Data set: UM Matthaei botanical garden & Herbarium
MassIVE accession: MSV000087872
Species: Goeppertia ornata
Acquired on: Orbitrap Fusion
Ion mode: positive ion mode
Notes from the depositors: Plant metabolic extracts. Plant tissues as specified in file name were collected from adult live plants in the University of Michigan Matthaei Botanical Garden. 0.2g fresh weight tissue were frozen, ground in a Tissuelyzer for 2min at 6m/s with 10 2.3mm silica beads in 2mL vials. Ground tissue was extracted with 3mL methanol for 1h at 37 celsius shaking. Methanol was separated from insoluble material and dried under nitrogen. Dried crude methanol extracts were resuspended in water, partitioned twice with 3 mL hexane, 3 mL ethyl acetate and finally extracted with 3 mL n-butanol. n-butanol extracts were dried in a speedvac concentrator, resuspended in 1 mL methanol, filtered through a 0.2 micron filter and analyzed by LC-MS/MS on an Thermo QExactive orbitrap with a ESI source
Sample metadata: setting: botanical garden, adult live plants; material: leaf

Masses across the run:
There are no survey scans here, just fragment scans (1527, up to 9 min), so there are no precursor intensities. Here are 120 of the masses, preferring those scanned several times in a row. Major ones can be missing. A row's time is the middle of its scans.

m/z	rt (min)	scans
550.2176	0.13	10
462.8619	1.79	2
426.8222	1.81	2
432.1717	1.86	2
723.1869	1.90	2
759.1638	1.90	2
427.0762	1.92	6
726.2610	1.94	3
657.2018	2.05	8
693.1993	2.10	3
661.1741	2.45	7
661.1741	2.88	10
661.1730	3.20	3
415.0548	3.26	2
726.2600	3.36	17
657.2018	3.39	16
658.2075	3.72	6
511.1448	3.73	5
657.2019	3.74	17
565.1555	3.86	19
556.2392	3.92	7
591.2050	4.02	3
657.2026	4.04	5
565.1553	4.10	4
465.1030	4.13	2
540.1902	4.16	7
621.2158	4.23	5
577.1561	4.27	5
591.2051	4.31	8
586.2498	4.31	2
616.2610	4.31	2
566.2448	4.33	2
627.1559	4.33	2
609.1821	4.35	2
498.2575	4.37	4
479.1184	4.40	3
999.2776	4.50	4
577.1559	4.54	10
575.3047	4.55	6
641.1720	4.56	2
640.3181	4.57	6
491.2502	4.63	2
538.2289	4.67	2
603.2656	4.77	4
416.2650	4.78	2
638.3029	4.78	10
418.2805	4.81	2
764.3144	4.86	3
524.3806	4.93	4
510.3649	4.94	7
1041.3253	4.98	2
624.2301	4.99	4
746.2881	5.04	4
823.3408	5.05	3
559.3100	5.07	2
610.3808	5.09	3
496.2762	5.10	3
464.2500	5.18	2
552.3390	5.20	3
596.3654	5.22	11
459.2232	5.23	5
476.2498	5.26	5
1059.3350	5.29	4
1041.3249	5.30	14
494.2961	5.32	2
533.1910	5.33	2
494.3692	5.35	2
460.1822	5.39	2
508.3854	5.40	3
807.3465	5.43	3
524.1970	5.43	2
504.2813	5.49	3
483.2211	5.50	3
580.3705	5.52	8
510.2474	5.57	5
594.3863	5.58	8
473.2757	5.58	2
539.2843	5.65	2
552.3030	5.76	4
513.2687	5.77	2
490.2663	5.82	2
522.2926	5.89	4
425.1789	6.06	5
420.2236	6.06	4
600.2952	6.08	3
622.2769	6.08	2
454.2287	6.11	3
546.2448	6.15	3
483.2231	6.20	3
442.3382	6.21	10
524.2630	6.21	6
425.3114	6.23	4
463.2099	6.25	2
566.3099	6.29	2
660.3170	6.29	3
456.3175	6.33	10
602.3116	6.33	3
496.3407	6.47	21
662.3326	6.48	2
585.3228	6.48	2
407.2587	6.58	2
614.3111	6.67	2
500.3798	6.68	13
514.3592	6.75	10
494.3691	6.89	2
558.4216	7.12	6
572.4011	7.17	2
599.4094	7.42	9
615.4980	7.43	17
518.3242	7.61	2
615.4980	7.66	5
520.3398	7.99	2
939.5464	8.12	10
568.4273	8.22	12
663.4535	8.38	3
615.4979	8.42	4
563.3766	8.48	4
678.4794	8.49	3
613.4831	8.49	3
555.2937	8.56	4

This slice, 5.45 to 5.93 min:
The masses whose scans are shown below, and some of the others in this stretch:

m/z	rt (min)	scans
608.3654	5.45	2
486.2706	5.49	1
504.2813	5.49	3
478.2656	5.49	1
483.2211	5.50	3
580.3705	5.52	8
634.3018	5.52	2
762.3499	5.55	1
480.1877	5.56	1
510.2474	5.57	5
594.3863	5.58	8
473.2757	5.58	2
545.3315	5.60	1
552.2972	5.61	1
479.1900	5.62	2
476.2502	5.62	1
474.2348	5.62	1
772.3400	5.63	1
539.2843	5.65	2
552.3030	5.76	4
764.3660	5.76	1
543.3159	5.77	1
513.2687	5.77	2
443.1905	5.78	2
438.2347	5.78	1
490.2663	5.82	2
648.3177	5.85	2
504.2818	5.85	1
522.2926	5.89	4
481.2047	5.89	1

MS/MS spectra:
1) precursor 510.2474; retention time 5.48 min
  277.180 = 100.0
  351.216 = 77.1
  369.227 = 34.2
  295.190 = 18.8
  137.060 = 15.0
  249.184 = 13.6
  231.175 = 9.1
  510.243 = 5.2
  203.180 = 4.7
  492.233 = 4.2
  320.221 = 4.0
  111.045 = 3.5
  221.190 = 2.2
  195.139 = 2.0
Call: Formula candidates: C29H36NO7+ 0.64. The first would be C29H35NO7 as [M+H]+. If C29H36NO7+: fragments: 351.216 C20H31O5+, 295.190 C17H27O4+, 277.180 C17H25O3+, 231.175 C16H23O+, 203.180 C15H23+, 137.060 C8H9O2+.

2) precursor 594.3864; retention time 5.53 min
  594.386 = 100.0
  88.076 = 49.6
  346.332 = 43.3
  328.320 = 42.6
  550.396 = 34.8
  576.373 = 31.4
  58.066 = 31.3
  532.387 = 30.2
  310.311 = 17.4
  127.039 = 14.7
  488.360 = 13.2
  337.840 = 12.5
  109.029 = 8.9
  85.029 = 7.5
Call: Losses from the precursor: CO2 to 550.396. By mass alone: 127.039 C6H7O3+, 109.029 C6H5O2+, 88.076 C4H10NO+, 85.029 C4H5O2+.

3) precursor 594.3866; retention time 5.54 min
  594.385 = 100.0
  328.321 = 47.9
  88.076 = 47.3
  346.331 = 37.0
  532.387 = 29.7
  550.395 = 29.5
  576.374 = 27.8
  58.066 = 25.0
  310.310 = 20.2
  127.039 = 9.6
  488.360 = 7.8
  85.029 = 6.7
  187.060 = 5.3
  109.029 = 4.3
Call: Formula candidates: C29H56NO11+ 0.57. The first would be C29H55NO11 as [M+H]+. If C29H56NO11+: assigned ions: 576.374 C29H54NO10+, 550.395 C28H56NO9+, 532.387 C28H54NO8+, 488.360 C26H50NO7+, 346.331 C20H44NO3+, 328.321 C20H42NO2+, 310.310 C20H40NO+, 187.060 C8H11O5+, 127.039 C6H7O3+, 109.029 C6H5O2+, 88.076 C4H10NO+, 85.029 C4H5O2+, 58.066 C3H8N+.

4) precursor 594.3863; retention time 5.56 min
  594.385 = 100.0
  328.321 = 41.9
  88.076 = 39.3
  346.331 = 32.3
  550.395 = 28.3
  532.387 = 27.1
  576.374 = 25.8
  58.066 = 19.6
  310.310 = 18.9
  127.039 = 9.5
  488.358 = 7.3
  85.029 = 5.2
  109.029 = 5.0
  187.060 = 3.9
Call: Formula candidates: C29H56NO11+ 0.70; C30H60NO6S2+ 0.09. The first would be C29H55NO11 as [M+H]+. If C29H56NO11+: peaks explained: 576.374 C29H54NO10+, 550.395 C28H56NO9+, 532.387 C28H54NO8+, 488.358 C26H50NO7+, 346.331 C20H44NO3+, 328.321 C20H42NO2+, 310.310 C20H40NO+, 187.060 C8H11O5+, 127.039 C6H7O3+, 109.029 C6H5O2+, 88.076 C4H10NO+, 85.029 C4H5O2+, 58.066 C3H8N+.

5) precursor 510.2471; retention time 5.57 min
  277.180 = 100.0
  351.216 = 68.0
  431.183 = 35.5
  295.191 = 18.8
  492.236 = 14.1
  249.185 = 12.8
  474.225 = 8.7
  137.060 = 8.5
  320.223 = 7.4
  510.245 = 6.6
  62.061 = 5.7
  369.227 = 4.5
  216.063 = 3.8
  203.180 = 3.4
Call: Losses from the precursor: H2O to 492.236. Formula candidates: C22H41NO10P+ 0.61; C27H37NNaO7+ 0.32. If C22H41NO10P+: peaks explained: 492.236 C22H39NO9P+, 474.225 C22H37NO8P+, 431.183 C20H32O8P+, 369.227 C20H33O6+, 351.216 C20H31O5+, 320.223 C19H30NO3+, 295.191 C17H27O4+, 277.180 C17H25O3+, 249.185 C16H25O2+, 137.060 C8H9O2+, 62.061 C2H8NO+.

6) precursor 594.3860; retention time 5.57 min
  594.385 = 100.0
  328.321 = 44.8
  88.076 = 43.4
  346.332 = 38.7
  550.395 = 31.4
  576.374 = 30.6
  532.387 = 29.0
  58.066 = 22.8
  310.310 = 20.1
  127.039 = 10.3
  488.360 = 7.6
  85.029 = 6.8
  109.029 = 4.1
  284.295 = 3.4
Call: Formula candidates: C29H56NO11+ 0.84; C30H60NO6S2+ 0.11. The first would be C29H55NO11 as [M+H]+. If C29H56NO11+: assigned ions: 576.374 C29H54NO10+, 550.395 C28H56NO9+, 532.387 C28H54NO8+, 488.360 C26H50NO7+, 346.332 C20H44NO3+, 328.321 C20H42NO2+, 310.310 C20H40NO+, 284.295 C18H38NO+, 127.039 C6H7O3+, 109.029 C6H5O2+, 88.076 C4H10NO+, 85.029 C4H5O2+, 58.066 C3H8N+.

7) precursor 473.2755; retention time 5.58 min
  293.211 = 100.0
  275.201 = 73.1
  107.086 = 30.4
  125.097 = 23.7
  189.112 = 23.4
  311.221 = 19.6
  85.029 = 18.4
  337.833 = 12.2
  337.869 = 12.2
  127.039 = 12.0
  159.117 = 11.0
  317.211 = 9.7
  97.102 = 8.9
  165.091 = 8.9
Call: By mass alone: 159.117 C12H15+, 127.039 C6H7O3+, 125.097 C8H13O+, 107.086 C8H11+, 97.102 C7H13+, 85.029 C4H5O2+. Formula candidates: C24H41O9+ 0.38.

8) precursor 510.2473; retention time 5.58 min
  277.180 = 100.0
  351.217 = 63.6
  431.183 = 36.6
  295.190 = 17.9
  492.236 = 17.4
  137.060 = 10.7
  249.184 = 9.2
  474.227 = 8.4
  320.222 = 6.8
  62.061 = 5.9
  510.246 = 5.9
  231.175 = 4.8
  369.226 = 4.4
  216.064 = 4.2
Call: Formula candidates: C27H37NNaO7+ 0.53. The first would be C27H37NO7 as [M+Na]+. If C27H37NNaO7+: fragment formulas: 492.236 C27H35NNaO6+, 351.217 C20H31O5+, 320.222 C19H30NO3+, 295.190 C17H27O4+, 277.180 C17H25O3+, 249.184 C16H25O2+, 231.175 C16H23O+, 216.064 C10H11NNaO3+, 137.060 C8H9O2+, 62.061 C2H8NO+.

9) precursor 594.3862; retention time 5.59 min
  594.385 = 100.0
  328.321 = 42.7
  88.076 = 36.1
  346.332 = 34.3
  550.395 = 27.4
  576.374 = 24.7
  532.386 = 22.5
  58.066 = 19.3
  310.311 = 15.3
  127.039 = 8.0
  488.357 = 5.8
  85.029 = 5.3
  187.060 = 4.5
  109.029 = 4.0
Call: Formula candidates: C29H56NO11+ 0.59. The first would be C29H55NO11 as [M+H]+. If C29H56NO11+: assigned product ions: 576.374 C29H54NO10+, 550.395 C28H56NO9+, 532.386 C28H54NO8+, 488.357 C26H50NO7+, 346.332 C20H44NO3+, 328.321 C20H42NO2+, 310.311 C20H40NO+, 187.060 C8H11O5+, 127.039 C6H7O3+, 109.029 C6H5O2+, 88.076 C4H10NO+, 85.029 C4H5O2+, 58.066 C3H8N+.

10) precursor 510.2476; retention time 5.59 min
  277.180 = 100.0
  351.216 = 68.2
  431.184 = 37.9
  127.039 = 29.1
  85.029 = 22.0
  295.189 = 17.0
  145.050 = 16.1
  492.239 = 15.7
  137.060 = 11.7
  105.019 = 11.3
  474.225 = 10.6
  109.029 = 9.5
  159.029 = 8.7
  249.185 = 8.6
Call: By mass alone: 159.029 C6H7O5+, 145.050 C6H9O4+, 137.060 C8H9O2+, 127.039 C6H7O3+, 109.029 C6H5O2+, 105.019 C3H5O4+, 85.029 C4H5O2+.

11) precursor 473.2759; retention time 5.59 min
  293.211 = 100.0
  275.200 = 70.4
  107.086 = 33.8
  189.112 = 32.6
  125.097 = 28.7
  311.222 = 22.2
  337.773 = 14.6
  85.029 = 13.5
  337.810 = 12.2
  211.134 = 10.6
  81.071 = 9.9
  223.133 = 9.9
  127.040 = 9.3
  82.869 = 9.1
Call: By mass alone: 127.040 C6H7O3+, 125.097 C8H13O+, 107.086 C8H11+. Formula candidates: C25H37N4O5+ 0.13.

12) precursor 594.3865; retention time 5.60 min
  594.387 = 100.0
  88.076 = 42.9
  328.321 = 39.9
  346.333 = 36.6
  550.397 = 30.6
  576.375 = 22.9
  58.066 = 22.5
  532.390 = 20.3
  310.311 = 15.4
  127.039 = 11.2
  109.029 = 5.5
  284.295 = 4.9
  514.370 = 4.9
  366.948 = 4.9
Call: Losses from the precursor: CO2 to 550.397. By mass alone: 127.039 C6H7O3+, 109.029 C6H5O2+, 88.076 C4H10NO+.

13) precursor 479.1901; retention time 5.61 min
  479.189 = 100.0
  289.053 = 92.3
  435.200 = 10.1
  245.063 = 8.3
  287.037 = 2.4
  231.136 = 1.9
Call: C22H32NaO10+; most likely C22H32O10 as [M+Na]+. No structure assigned.
Structure candidates for C22H32O10 [M+Na]+, most likely first:
  CC1=CC(=O)CC(C)(C)C1C=CC(C)OC1OC(COC(=O)CC(=O)O)C(O)C(O)C1O (in silico) (16%)
  CC(=O)C=CC1C(C)=CC(OC2OC(COC(=O)CC(=O)O)C(O)C(O)C2O)CC1(C)C (in silico) (3%)
  something else (81%)
Peak assignments:
  479.189: C22H32NaO10+ (precursor)
  435.200: C21H32NaO8+
  289.053: C9H14NaO9+
  245.063: C8H14NaO7+

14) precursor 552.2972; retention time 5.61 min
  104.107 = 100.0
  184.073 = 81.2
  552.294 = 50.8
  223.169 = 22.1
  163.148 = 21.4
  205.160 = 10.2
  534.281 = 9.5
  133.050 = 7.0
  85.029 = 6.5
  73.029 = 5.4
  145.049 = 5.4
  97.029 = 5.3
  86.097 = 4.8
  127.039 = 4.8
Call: By mass alone: 163.148 C12H19+, 133.050 C5H9O4+, 104.107 C5H14NO+, 97.029 C5H5O2+, 85.029 C4H5O2+, 73.029 C3H5O2+. Commonly read as 104.107 (choline), though other structures fit. Formula candidates: C32H42NO7+ 0.12; C27H47NNaO7S+ 0.10.

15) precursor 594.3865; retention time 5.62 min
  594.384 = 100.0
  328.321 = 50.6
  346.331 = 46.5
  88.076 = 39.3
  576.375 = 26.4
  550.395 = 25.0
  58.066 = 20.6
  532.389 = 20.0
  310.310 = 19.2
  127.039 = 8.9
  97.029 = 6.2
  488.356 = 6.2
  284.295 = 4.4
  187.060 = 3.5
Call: By mass alone: 127.039 C6H7O3+, 97.029 C5H5O2+, 88.076 C4H10NO+.

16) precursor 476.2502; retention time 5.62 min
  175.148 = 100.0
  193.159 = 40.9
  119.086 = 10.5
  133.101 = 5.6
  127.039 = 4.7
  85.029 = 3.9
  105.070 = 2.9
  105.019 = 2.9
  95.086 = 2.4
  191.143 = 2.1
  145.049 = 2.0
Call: C22H38NO10+; most likely C22H34O10 as [M+NH4]+. No structure assigned.
Structure candidates for C22H34O10 [M+NH4]+, most likely first:
  CC1=CC(=O)CC(C)(C)C1CCC(C)OC1OC(COC(=O)CC(=O)O)C(O)C(O)C1O (26%)
  something else (74%)
Peak assignments:
  193.159: C13H21O+
  175.148: C13H19+
  133.101: C10H13+
  127.039: C6H7O3+
  119.086: C9H11+

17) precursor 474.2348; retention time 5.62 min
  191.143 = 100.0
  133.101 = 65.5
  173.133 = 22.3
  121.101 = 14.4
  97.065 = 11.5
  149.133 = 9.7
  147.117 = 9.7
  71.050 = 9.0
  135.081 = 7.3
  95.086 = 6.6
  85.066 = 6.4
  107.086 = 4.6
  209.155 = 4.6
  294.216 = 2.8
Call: Comes out with scan 13, and together they fit one molecule, C22H32O10, as [M+Na]+ there and [M+NH4]+ here. That would make the ion C22H36NO10+.
Peak assignments:
  209.155: C13H21O2+
  191.143: C13H19O+
  173.133: C13H17+
  149.133: C11H17+
  147.117: C11H15+
  135.081: C9H11O+
  133.101: C10H13+
  121.101: C9H13+
  107.086: C8H11+
  97.065: C6H9O+
  95.086: C7H11+
  85.066: C5H9O+
  71.050: C4H7O+

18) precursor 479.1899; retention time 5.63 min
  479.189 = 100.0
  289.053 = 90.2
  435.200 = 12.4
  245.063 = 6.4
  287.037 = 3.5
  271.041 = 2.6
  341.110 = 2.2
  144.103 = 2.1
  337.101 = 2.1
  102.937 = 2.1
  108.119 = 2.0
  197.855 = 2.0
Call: C22H32NaO10+; most likely C22H32O10 as [M+Na]+. No structure assigned.
Structure candidates for C22H32O10 [M+Na]+, most likely first:
  CC1=CC(=O)CC(C)(C)C1C=CC(C)OC1OC(COC(=O)CC(=O)O)C(O)C(O)C1O (in silico) (16%)
  CC(=O)C=CC1C(C)=CC(OC2OC(COC(=O)CC(=O)O)C(O)C(O)C2O)CC1(C)C (in silico) (3%)
  something else (81%)
Peak assignments:
  479.189: C22H32NaO10+ (precursor)
  435.200: C21H32NaO8+
  289.053: C9H14NaO9+
  245.063: C8H14NaO7+

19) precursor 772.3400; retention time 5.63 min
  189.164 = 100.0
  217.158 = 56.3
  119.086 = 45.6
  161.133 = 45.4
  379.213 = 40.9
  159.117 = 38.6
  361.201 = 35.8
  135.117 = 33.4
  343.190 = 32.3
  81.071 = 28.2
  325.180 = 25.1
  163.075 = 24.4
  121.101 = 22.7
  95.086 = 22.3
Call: By mass alone: 161.133 C12H17+, 159.117 C12H15+, 135.117 C10H15+, 121.101 C9H13+, 119.086 C9H11+, 95.086 C7H11+, 81.071 C6H9+.

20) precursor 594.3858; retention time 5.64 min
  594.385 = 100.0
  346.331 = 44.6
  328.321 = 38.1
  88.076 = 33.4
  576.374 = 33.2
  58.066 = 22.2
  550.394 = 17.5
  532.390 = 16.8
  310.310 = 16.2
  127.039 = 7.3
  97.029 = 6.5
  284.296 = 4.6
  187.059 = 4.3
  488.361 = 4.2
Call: By mass alone: 127.039 C6H7O3+, 97.029 C5H5O2+, 88.076 C4H10NO+.

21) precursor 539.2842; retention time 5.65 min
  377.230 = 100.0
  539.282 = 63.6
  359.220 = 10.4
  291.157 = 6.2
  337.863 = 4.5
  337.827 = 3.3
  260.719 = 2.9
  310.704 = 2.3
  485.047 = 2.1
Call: Losses from the precursor: C6H12O6 to 359.220. Formula candidates: C26H44NaO10+ 0.12.

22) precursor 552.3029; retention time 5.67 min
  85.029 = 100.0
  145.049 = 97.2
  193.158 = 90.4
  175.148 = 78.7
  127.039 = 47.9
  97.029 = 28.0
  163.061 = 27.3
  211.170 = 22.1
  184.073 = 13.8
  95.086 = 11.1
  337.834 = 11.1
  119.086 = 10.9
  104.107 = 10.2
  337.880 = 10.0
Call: C25H46NO12+; most likely C25H42O12 as [M+NH4]+. No structure assigned.
Peak assignments:
  211.170: C13H23O2+
  193.158: C13H21O+
  175.148: C13H19+
  163.061: C6H11O5+
  145.049: C6H9O4+
  127.039: C6H7O3+
  119.086: C9H11+
  97.029: C5H5O2+
  95.086: C7H11+
  85.029: C4H5O2+

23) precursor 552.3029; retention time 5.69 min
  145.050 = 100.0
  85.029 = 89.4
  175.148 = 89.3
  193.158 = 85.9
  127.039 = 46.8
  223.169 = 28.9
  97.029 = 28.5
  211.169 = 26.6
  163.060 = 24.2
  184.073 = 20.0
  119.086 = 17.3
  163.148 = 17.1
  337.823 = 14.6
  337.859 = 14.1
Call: C25H46NO12+; most likely C25H42O12 as [M+NH4]+. No structure assigned.
Peak assignments:
  223.169: C14H23O2+
  211.169: C13H23O2+
  193.158: C13H21O+
  175.148: C13H19+
  163.148: C12H19+
  163.060: C6H11O5+
  145.050: C6H9O4+
  127.039: C6H7O3+
  119.086: C9H11+
  97.029: C5H5O2+
  85.029: C4H5O2+

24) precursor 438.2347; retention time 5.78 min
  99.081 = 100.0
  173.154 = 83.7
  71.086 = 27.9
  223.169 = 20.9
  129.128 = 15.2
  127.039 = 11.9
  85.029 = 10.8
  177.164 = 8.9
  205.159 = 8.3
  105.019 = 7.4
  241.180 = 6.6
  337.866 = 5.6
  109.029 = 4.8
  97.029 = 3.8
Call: C19H36NO10+; most likely C19H32O10 as [M+NH4]+. No structure assigned.
Peak assignments:
  241.180: C14H25O3+
  223.169: C14H23O2+
  205.159: C14H21O+
  177.164: C13H21+
  173.154: C10H21O2+
  129.128: C8H17O+
  127.039: C6H7O3+
  109.029: C6H5O2+
  105.019: C3H5O4+
  99.081: C6H11O+
  85.029: C4H5O2+
  71.086: C5H11+

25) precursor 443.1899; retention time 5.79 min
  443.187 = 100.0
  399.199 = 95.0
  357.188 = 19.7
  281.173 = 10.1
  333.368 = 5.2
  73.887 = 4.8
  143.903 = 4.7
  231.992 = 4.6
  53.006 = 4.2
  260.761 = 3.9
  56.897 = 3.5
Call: Comes out with scan 24, and the two masses fit one molecule, C19H32O10, as [M+NH4]+ there and [M+Na]+ here. From this scan alone: Formula candidates: C19H32NaO10+ 0.13.

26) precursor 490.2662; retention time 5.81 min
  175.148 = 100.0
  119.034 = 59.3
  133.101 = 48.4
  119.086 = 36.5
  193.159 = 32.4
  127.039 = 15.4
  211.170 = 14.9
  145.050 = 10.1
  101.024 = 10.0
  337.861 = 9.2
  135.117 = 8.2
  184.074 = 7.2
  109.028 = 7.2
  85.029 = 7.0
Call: Ion formula probably C23H40NO10+. A better scan would help confirm this.
Peak assignments:
  211.170: C13H23O2+
  193.159: C13H21O+
  175.148: C13H19+
  145.050: C6H9O4+
  135.117: C10H15+
  133.101: C10H13+
  127.039: C6H7O3+
  119.086: C9H11+
  119.034: C4H7O4+
  109.028: C6H5O2+
  101.024: C4H5O3+
  85.029: C4H5O2+

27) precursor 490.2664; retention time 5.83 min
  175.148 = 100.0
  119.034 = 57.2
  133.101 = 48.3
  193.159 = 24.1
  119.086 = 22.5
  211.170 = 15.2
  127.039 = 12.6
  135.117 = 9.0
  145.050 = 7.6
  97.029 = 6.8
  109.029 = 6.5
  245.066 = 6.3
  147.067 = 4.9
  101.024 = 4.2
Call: By mass alone: 145.050 C6H9O4+, 135.117 C10H15+, 133.101 C10H13+, 127.039 C6H7O3+, 119.086 C9H11+, 119.034 C4H7O4+, 109.029 C6H5O2+, 97.029 C5H5O2+. Formula candidates: C23H40NO10+ 0.25.

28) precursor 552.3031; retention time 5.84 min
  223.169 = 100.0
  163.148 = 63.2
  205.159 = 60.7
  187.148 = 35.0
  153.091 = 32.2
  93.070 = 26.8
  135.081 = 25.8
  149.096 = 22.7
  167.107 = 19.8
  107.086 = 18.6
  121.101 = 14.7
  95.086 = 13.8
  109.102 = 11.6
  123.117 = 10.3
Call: C25H46NO12+; most likely C25H42O12 as [M+NH4]+. No structure assigned. Class: Fatty Acyls.
Peak assignments:
  223.169: C14H23O2+
  205.159: C14H21O+
  187.148: C14H19+
  167.107: C10H15O2+
  163.148: C12H19+
  153.091: C9H13O2+
  149.096: C10H13O+
  135.081: C9H11O+
  123.117: C9H15+
  121.101: C9H13+
  109.102: C8H13+
  107.086: C8H11+
  95.086: C7H11+
  93.070: C7H9+

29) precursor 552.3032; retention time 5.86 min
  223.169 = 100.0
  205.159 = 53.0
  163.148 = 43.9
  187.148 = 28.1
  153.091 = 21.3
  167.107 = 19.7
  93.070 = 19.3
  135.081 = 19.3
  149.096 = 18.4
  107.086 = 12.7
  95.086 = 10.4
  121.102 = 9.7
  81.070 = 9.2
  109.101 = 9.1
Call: C25H46NO12+; most likely C25H42O12 as [M+NH4]+. No structure assigned. Class: Fatty Acyls.
Peak assignments:
  223.169: C14H23O2+
  205.159: C14H21O+
  187.148: C14H19+
  167.107: C10H15O2+
  163.148: C12H19+
  153.091: C9H13O2+
  149.096: C10H13O+
  135.081: C9H11O+
  121.102: C9H13+
  109.101: C8H13+
  107.086: C8H11+
  95.086: C7H11+
  93.070: C7H9+
  81.070: C6H9+

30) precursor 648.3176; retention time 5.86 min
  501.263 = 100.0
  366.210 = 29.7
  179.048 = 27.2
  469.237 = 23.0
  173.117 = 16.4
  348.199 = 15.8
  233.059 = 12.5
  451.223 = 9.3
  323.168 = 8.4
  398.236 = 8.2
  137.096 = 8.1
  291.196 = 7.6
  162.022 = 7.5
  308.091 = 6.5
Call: By mass alone: 137.096 C9H13O+.

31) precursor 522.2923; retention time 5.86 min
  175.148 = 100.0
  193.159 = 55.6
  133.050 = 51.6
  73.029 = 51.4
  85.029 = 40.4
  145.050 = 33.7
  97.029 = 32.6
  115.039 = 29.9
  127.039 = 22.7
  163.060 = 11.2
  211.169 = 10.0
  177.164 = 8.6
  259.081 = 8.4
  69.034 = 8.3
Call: C24H44NO11+; most likely C24H40O11 as [M+NH4]+. No structure assigned.
Peak assignments:
  259.081: C11H15O7+
  211.169: C13H23O2+
  193.159: C13H21O+
  177.164: C13H21+
  175.148: C13H19+
  163.060: C6H11O5+
  145.050: C6H9O4+
  133.050: C5H9O4+
  127.039: C6H7O3+
  115.039: C5H7O3+
  97.029: C5H5O2+
  85.029: C4H5O2+
  73.029: C3H5O2+
  69.034: C4H5O+

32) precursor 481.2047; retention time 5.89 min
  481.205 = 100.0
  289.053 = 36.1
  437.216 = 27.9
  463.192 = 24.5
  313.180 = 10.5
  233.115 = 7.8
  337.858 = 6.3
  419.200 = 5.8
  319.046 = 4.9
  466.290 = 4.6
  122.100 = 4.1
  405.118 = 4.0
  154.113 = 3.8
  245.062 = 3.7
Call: Ion formula probably C24H33O10+. A better scan would help confirm this.

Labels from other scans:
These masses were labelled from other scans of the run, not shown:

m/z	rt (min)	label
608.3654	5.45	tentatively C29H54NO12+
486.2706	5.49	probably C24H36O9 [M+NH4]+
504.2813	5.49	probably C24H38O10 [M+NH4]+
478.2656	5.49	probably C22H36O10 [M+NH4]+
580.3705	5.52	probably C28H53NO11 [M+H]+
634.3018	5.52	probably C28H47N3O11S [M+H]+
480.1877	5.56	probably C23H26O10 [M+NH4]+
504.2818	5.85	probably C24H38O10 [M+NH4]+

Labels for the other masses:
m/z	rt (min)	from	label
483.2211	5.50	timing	probably [M+Na]+ of the molecule that gives 478.2656 (C22H36O10)
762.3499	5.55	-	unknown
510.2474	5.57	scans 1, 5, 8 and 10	unknown
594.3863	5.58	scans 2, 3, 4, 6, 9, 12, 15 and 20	unknown
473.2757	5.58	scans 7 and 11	unknown
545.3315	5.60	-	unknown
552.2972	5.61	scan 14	unknown
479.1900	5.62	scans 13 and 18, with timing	probably [M+Na]+ of the molecule that gives 474.2348 (C22H32O10)
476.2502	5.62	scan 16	probably C22H34O10 [M+NH4]+
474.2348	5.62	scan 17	probably C22H32O10 [M+NH4]+
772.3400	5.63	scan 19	unknown
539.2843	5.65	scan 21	unknown
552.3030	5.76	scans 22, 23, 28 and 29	probably C25H42O12 [M+NH4]+
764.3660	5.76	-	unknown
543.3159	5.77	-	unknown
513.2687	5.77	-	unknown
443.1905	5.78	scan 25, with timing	probably [M+Na]+ of the molecule that gives 438.2347 (C19H32O10)
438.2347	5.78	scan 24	probably C19H32O10 [M+NH4]+
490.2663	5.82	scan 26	tentatively C23H40NO10+
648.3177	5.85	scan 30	unknown
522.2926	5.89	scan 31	probably C24H40O11 [M+NH4]+
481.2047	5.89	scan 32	tentatively C24H33O10+

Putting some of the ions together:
- At 5.49 min, 2 masses probably come from one molecule, C22H36O10: 478.2656 [M+NH4]+ and 483.2211 [M+Na]+.
- At 5.62 min, 2 masses probably come from one molecule, C22H32O10: 474.2348 [M+NH4]+ and 479.1900 [M+Na]+.
- At 5.78 min, 2 masses probably come from one molecule, C19H32O10: 438.2347 [M+NH4]+ and 443.1905 [M+Na]+.